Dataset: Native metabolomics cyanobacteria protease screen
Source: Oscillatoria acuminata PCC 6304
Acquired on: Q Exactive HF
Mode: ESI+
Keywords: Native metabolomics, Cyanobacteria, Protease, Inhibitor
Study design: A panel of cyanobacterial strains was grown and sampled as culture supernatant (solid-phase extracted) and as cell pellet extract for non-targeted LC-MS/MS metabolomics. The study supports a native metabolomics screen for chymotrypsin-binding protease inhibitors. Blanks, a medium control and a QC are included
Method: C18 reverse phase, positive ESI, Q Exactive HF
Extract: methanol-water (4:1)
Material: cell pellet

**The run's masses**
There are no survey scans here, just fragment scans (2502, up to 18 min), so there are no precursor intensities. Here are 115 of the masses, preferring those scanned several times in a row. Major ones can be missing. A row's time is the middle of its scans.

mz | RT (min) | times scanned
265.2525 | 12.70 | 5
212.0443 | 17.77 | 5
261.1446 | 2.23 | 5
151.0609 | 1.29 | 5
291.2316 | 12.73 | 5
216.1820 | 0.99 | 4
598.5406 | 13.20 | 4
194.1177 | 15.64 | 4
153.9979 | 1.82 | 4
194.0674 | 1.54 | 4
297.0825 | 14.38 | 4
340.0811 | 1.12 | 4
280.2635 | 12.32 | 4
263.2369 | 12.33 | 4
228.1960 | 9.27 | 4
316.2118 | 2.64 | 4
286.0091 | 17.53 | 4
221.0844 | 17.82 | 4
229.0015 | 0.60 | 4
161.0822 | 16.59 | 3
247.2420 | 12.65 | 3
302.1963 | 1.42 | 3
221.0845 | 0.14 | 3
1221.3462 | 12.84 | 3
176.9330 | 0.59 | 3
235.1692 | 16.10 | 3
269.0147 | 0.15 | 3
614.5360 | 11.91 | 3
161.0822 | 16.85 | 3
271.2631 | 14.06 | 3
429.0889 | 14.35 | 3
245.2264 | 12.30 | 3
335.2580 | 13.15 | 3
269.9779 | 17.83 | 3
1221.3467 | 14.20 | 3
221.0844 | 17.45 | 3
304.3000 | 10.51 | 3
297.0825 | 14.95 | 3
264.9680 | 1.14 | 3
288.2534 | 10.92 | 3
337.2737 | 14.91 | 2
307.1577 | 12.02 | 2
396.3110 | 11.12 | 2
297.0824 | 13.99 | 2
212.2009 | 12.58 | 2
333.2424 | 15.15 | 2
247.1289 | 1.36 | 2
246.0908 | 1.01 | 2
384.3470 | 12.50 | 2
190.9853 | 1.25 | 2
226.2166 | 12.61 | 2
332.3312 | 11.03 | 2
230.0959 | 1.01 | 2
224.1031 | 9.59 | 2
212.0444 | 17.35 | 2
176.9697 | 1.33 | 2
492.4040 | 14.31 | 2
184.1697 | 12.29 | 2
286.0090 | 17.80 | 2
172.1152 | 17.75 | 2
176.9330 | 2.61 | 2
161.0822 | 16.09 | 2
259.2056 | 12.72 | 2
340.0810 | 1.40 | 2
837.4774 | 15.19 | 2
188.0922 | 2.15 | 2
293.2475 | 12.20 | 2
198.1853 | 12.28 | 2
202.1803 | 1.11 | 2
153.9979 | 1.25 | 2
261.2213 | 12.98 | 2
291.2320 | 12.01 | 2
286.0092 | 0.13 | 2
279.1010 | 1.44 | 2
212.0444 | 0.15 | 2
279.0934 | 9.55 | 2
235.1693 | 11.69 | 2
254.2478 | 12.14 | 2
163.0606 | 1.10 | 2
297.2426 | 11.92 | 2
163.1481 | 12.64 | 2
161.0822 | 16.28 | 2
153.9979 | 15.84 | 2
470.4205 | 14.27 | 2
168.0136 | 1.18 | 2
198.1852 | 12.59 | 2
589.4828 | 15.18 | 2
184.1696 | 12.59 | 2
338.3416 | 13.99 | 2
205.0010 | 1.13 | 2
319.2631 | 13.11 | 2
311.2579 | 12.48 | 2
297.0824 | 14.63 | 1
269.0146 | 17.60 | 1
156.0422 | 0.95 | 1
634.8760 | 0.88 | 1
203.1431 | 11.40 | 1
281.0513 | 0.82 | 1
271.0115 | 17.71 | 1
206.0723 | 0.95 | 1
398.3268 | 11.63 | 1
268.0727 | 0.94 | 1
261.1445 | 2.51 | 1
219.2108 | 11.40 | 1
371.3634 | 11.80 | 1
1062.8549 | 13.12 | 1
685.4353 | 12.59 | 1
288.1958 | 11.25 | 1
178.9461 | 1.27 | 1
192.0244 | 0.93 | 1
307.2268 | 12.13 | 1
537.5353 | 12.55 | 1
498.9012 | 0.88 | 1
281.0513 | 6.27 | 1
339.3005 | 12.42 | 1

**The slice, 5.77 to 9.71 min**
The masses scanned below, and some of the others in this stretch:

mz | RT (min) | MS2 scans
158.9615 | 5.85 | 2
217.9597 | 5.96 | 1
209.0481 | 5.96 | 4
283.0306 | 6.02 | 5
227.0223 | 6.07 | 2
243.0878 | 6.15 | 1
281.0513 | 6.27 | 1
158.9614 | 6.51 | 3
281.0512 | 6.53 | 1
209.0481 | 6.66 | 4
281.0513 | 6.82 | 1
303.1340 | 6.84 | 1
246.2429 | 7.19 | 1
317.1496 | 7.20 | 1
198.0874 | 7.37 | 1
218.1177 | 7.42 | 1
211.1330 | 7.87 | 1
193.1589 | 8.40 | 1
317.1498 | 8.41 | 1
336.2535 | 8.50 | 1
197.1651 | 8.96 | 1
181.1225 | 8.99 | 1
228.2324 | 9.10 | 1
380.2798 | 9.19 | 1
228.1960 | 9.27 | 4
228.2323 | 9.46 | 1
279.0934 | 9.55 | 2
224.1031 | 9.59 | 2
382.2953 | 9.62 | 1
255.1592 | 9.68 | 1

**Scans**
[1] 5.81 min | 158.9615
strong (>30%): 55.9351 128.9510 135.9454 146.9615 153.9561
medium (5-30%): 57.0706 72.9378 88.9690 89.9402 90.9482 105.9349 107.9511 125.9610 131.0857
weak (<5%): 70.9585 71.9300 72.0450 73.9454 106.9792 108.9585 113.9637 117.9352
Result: Reads as salt cluster ion.

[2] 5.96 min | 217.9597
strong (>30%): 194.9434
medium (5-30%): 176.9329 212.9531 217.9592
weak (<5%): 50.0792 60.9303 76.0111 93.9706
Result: Reads as inorganic or metal-containing ion.

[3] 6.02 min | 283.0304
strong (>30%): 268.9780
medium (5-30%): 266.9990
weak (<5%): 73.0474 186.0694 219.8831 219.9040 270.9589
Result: Reads as inorganic or metal-containing ion.

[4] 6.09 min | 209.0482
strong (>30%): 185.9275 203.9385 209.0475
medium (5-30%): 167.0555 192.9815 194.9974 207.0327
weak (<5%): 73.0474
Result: Reads as inorganic or metal-containing ion.

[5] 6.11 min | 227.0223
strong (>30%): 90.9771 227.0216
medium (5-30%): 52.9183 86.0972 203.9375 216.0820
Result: Reads as inorganic or metal-containing ion.

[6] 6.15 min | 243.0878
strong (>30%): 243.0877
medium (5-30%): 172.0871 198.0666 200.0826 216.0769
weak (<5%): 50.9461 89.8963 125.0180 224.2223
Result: Best structure, with high confidence: lumichrome, Cc1cc2nc3[nH]c(=O)[nH]c(=O)c3nc2cc1C (C12H10N4O2, [M+H]+). Class: Pteridines and derivatives.
Chance of each structure for C12H10N4O2 [M+H]+:
  lumichrome, Cc1cc2nc3[nH]c(=O)[nH]c(=O)c3nc2cc1C 93%
  other 7%
Fragment ions:
  243.0877: C12H11N4O2+ (precursor)
  216.0769: C11H10N3O2+ loss of HCN
  200.0826: C11H10N3O+ loss of HNCO
  198.0666: C11H8N3O+ loss of CH3NO
  172.0871: C10H10N3+ loss of C2HNO2

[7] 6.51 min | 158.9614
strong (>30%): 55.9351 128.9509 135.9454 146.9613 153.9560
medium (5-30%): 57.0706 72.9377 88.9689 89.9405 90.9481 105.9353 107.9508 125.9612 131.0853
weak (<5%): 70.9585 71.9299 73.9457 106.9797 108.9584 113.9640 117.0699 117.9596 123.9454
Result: Reads as salt cluster ion.

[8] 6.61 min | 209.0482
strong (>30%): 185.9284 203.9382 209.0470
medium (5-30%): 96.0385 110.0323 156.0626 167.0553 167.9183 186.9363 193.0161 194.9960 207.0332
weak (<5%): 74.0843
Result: Reads as inorganic or metal-containing ion. This scan alone may not settle the call.

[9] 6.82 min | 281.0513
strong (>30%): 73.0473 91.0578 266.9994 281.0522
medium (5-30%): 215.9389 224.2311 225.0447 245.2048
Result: Reads as siloxane background ion.

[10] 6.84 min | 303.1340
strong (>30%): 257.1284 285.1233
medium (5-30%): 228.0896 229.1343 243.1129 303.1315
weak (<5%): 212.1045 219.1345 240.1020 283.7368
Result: Likely formula C16H18N2O4 ([M+H]+, ion C16H19N2O4+).
Chance of each structure for C16H18N2O4 [M+H]+:
  C=CC1=C(C)C(=CC2=C(C)C(CCC(=O)O)C(=O)N2)NC1=O 21%
  C=CC1=C(C)C(=O)NC1=CC1=C(C)C(CCC(=O)O)C(=O)N1 21%
  other 58%
Fragment ions:
  303.1315: C16H19N2O4+ (precursor)
  285.1233: C16H17N2O3+ loss of H2O
  257.1284: C15H17N2O2+ loss of CH2O2
  243.1129: C14H15N2O2+ loss of C2H4O2
  240.1020: C15H14NO2+ loss of CH5NO2
  229.1343: C14H17N2O+ loss of C2H2O3

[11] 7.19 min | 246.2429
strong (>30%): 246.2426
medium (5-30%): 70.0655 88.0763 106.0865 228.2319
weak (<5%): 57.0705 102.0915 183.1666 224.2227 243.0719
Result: The ion is C14H32NO2+.
Fragment ions:
  246.2426: C14H32NO2+ (precursor)
  228.2319: C14H30NO+ loss of H2O
  57.0705: C4H9+

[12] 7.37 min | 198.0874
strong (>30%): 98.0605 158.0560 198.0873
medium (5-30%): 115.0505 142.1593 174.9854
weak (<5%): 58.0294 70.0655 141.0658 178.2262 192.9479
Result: Likely formula C8H11N3O3 ([M+H]+, ion C8H12N3O3+).
Chance of each structure for C8H11N3O3 [M+H]+:
  2,4-dimethoxy-6-prop-2-enoxy-1,3,5-triazine, C=CCOc1nc(OC)nc(OC)n1 45%
  1,3-dimethyl-5-prop-1-enyl-1,3,5-triazinane-2,4,6-trione, CC=Cn1c(=O)n(C)c(=O)n(C)c1=O 3%
  other 52%
Fragment ions:
  198.0873: C8H12N3O3+ (precursor)
  158.0560: C5H8N3O3+ loss of C3H4
  141.0658: C6H9N2O2+ loss of C2H3NO
  115.0505: C4H7N2O2+ loss of C4H5NO
  98.0605: C5H8NO+
  70.0655: C4H8N+
  58.0294: C2H4NO+

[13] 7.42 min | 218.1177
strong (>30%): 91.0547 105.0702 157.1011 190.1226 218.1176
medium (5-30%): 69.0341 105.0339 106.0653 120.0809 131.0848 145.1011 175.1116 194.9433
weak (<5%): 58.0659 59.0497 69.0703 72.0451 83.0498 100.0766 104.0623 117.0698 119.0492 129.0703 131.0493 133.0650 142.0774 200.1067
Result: The ion is C13H16NO2+.
Fragment ions:
  218.1176: C13H16NO2+ (precursor)
  200.1067: C13H14NO+ loss of H2O
  190.1226: C12H16NO+ loss of CO
  175.1116: C12H15O+ loss of HNCO
  157.1011: C12H13+ loss of CH3NO2
  145.1011: C11H13+ loss of C2H3NO2
  131.0493: C9H7O+ loss of C4H9NO
  129.0703: C10H9+ loss of C3H7NO2
  120.0809: C8H10N+ loss of C5H6O2
  119.0492: C8H7O+ loss of C5H9NO
  117.0698: C9H9+
  106.0653: C7H8N+
  105.0702: C8H9+
  105.0339: C7H5O+
  91.0547: C7H7+
  83.0498: C5H7O+
  69.0703: C5H9+
  69.0341: C4H5O+
  59.0497: C3H7O+
  58.0659: C3H8N+

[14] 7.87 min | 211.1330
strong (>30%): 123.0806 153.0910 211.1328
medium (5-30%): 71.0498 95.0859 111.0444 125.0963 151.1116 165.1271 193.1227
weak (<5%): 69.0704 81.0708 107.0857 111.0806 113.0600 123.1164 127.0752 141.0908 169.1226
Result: The ion is C12H19O3+.
Fragment ions:
  211.1328: C12H19O3+ (precursor)
  193.1227: C12H17O2+ loss of H2O
  165.1271: C11H17O+ loss of CH2O2
  153.0910: C9H13O2+ loss of C3H6O
  151.1116: C10H15O+ loss of C2H4O2
  141.0908: C8H13O2+ loss of C4H6O
  125.0963: C8H13O+ loss of C4H6O2
  123.0806: C8H11O+ loss of C4H8O2
  113.0600: C6H9O2+ loss of C6H10O
  111.0444: C6H7O2+
  95.0859: C7H11+
  71.0498: C4H7O+
  69.0704: C5H9+

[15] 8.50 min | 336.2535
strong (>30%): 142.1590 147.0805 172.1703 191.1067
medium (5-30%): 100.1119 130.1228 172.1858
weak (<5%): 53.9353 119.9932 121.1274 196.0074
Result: The ion is C20H34NO3+.
Fragment ions:
  191.1067: C12H15O2+
  172.1703: C10H22NO+
  147.0805: C10H11O+
  142.1590: C9H20N+
  130.1228: C7H16NO+
  100.1119: C6H14N+

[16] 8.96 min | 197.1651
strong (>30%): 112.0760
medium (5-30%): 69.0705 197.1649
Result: Likely di(piperidin-1-yl)methanone, O=C(N1CCCCC1)N1CCCCC1 (C11H20N2O, [M+H]+).
Chance of each structure for C11H20N2O [M+H]+:
  di(piperidin-1-yl)methanone, O=C(N1CCCCC1)N1CCCCC1 75%
  other 25%
Fragment ions:
  197.1649: C11H21N2O+ (precursor)
  112.0760: C6H10NO+ (piece *C(=O)N1CCCCC1)
  69.0705: C5H9+

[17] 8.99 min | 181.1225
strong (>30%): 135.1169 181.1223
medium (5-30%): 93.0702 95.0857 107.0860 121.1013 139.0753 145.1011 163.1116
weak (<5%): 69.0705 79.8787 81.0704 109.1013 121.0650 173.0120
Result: Likely Dihydroactinidiolide, CC1(C)CCCC2(C)OC(=O)C=C12 (C11H16O2, [M+H]+). Class: Benzofurans.
Chance of each structure for C11H16O2 [M+H]+:
  Dihydroactinidiolide, CC1(C)CCCC2(C)OC(=O)C=C12 83%
  other 17%
Fragment ions:
  181.1223: C11H17O2+ (precursor)
  163.1116: C11H15O+ loss of H2O
  145.1011: C11H13+ loss of 2 H2O
  139.0753: C8H11O2+ loss of C3H6
  135.1169: C10H15+ loss of CH2O2
  121.1013: C9H13+ loss of C2H4O2
  121.0650: C8H9O+ loss of C3H8O
  109.1013: C8H13+ loss of C3H4O2
  107.0860: C8H11+ loss of C3H6O2
  95.0857: C7H11+ loss of C4H6O2
  93.0702: C7H9+ loss of C4H8O2
  81.0704: C6H9+
  69.0705: C5H9+

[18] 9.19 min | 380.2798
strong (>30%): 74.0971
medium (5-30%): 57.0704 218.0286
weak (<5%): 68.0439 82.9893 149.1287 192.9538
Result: The ion is C22H38NO4+.
Chance of each structure for C22H34O4 [M+NH4]+:
  CC(C)(C)OC(=O)c1ccc(CCCCCCCCCCC(=O)O)cc1 11%
  other 89%
Fragment ions:
  74.0971: C4H12N+
  57.0704: C4H9+

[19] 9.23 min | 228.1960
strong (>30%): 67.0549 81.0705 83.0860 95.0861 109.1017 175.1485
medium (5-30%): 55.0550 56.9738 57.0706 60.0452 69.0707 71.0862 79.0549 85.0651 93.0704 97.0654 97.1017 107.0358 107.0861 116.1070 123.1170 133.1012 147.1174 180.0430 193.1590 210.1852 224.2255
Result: The ion is C13H26NO2+.
Fragment ions:
  210.1852: C13H24NO+ loss of H2O
  193.1590: C13H21O+ loss of H2O + NH3
  175.1485: C13H19+ loss of 2 H2O + NH3
  147.1174: C11H15+
  133.1012: C10H13+
  123.1170: C9H15+
  116.1070: C6H14NO+
  109.1017: C8H13+
  107.0861: C8H11+
  97.1017: C7H13+
  97.0654: C6H9O+
  95.0861: C7H11+
  93.0704: C7H9+
  85.0651: C5H9O+
  83.0860: C6H11+
  81.0705: C6H9+
  79.0549: C6H7+
  71.0862: C5H11+
  69.0707: C5H9+
  67.0549: C5H7+
  60.0452: C2H6NO+
  57.0706: C4H9+
  55.0550: C4H7+

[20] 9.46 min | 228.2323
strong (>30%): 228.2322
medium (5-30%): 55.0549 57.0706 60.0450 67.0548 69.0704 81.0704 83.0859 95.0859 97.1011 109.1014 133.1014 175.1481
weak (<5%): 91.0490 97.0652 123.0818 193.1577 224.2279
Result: Likely formula C14H29NO ([M+H]+, ion C14H30NO+).
Fragment ions:
  228.2322: C14H30NO+ (precursor)
  109.1014: C8H13+
  97.1011: C7H13+
  97.0652: C6H9O+
  95.0859: C7H11+
  83.0859: C6H11+
  81.0704: C6H9+
  69.0704: C5H9+
  67.0548: C5H7+
  60.0450: C2H6NO+
  57.0706: C4H9+
  55.0549: C4H7+

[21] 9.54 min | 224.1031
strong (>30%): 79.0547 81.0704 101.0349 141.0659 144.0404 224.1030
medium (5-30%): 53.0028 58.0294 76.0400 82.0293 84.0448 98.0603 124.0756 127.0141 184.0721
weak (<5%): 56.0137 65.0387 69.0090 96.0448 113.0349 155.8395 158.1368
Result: Likely formula C10H13N3O3 ([M+H]+, ion C10H14N3O3+).
Fragment ions:
  224.1030: C10H14N3O3+ (precursor)
  144.0404: C4H6N3O3+ loss of C6H8
  141.0659: C6H9N2O2+ loss of C4H5NO
  127.0141: C4H3N2O3+ loss of C6H11N
  124.0756: C7H10NO+
  101.0349: C3H5N2O2+
  98.0603: C5H8NO+
  84.0448: C4H6NO+
  82.0293: C4H4NO+
  81.0704: C6H9+
  79.0547: C6H7+
  76.0400: C2H6NO2+
  58.0294: C2H4NO+
  53.0028: C3HO+

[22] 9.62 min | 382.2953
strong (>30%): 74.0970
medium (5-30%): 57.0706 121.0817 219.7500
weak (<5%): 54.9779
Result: The ion is C22H40NO4+.
Fragment ions:
  57.0706: C4H9+

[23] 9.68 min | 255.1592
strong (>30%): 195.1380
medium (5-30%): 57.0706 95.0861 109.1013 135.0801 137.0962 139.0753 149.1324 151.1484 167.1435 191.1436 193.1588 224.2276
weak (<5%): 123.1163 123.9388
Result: Likely formula C14H22O4 ([M+H]+, ion C14H23O4+).
Fragment ions:
  195.1380: C12H19O2+ loss of C2H4O2
  193.1588: C13H21O+ loss of CH2O3
  191.1436: C13H19O+ loss of CH2O2 + H2O
  167.1435: C11H19O+ loss of C3H4O3
  151.1484: C11H19+
  149.1324: C11H17+
  139.0753: C8H11O2+
  137.0962: C9H13O+
  135.0801: C9H11O+
  123.1163: C9H15+
  109.1013: C8H13+
  95.0861: C7H11+
  57.0706: C4H9+

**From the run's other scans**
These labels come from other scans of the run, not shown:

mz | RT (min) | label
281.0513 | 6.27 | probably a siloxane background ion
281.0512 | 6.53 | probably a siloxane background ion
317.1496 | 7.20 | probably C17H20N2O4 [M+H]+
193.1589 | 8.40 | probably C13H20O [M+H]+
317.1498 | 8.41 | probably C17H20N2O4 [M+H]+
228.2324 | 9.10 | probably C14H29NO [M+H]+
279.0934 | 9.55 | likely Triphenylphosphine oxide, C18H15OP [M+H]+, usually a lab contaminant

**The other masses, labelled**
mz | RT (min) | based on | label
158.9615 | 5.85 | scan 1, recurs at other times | probably a salt cluster ion (perhaps background, or a peak's tail)
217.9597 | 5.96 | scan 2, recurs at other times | probably an inorganic or metal-containing ion (perhaps background, or a peak's tail)
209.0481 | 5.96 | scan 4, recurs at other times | probably an inorganic or metal-containing ion (perhaps background, or a peak's tail)
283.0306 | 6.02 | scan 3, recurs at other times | probably an inorganic or metal-containing ion (perhaps background, or a peak's tail)
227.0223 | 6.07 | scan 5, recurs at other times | probably an inorganic or metal-containing ion (perhaps background, or a peak's tail)
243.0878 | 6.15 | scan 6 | lumichrome, C12H10N4O2 [M+H]+
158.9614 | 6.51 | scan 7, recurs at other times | probably a salt cluster ion (perhaps background, or a peak's tail)
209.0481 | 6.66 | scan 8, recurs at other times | probably an inorganic or metal-containing ion (perhaps background, or a peak's tail)
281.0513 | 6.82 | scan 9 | probably a siloxane background ion
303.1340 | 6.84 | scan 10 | probably C16H18N2O4 [M+H]+
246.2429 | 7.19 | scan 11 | C14H32NO2+
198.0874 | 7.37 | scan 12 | probably C8H11N3O3 [M+H]+
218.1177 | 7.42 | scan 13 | C13H16NO2+
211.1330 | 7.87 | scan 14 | C12H19O3+
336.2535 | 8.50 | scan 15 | C20H34NO3+
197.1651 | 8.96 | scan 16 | likely di(piperidin-1-yl)methanone, C11H20N2O [M+H]+, usually a lab contaminant
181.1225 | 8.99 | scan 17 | likely Dihydroactinidiolide, C11H16O2 [M+H]+
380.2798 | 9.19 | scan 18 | C22H38NO4+
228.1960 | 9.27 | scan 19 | C13H26NO2+
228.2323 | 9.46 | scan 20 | probably C14H29NO [M+H]+
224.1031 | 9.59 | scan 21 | probably C10H13N3O3 [M+H]+
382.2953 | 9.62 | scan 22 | C22H40NO4+
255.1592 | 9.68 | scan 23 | probably C14H22O4 [M+H]+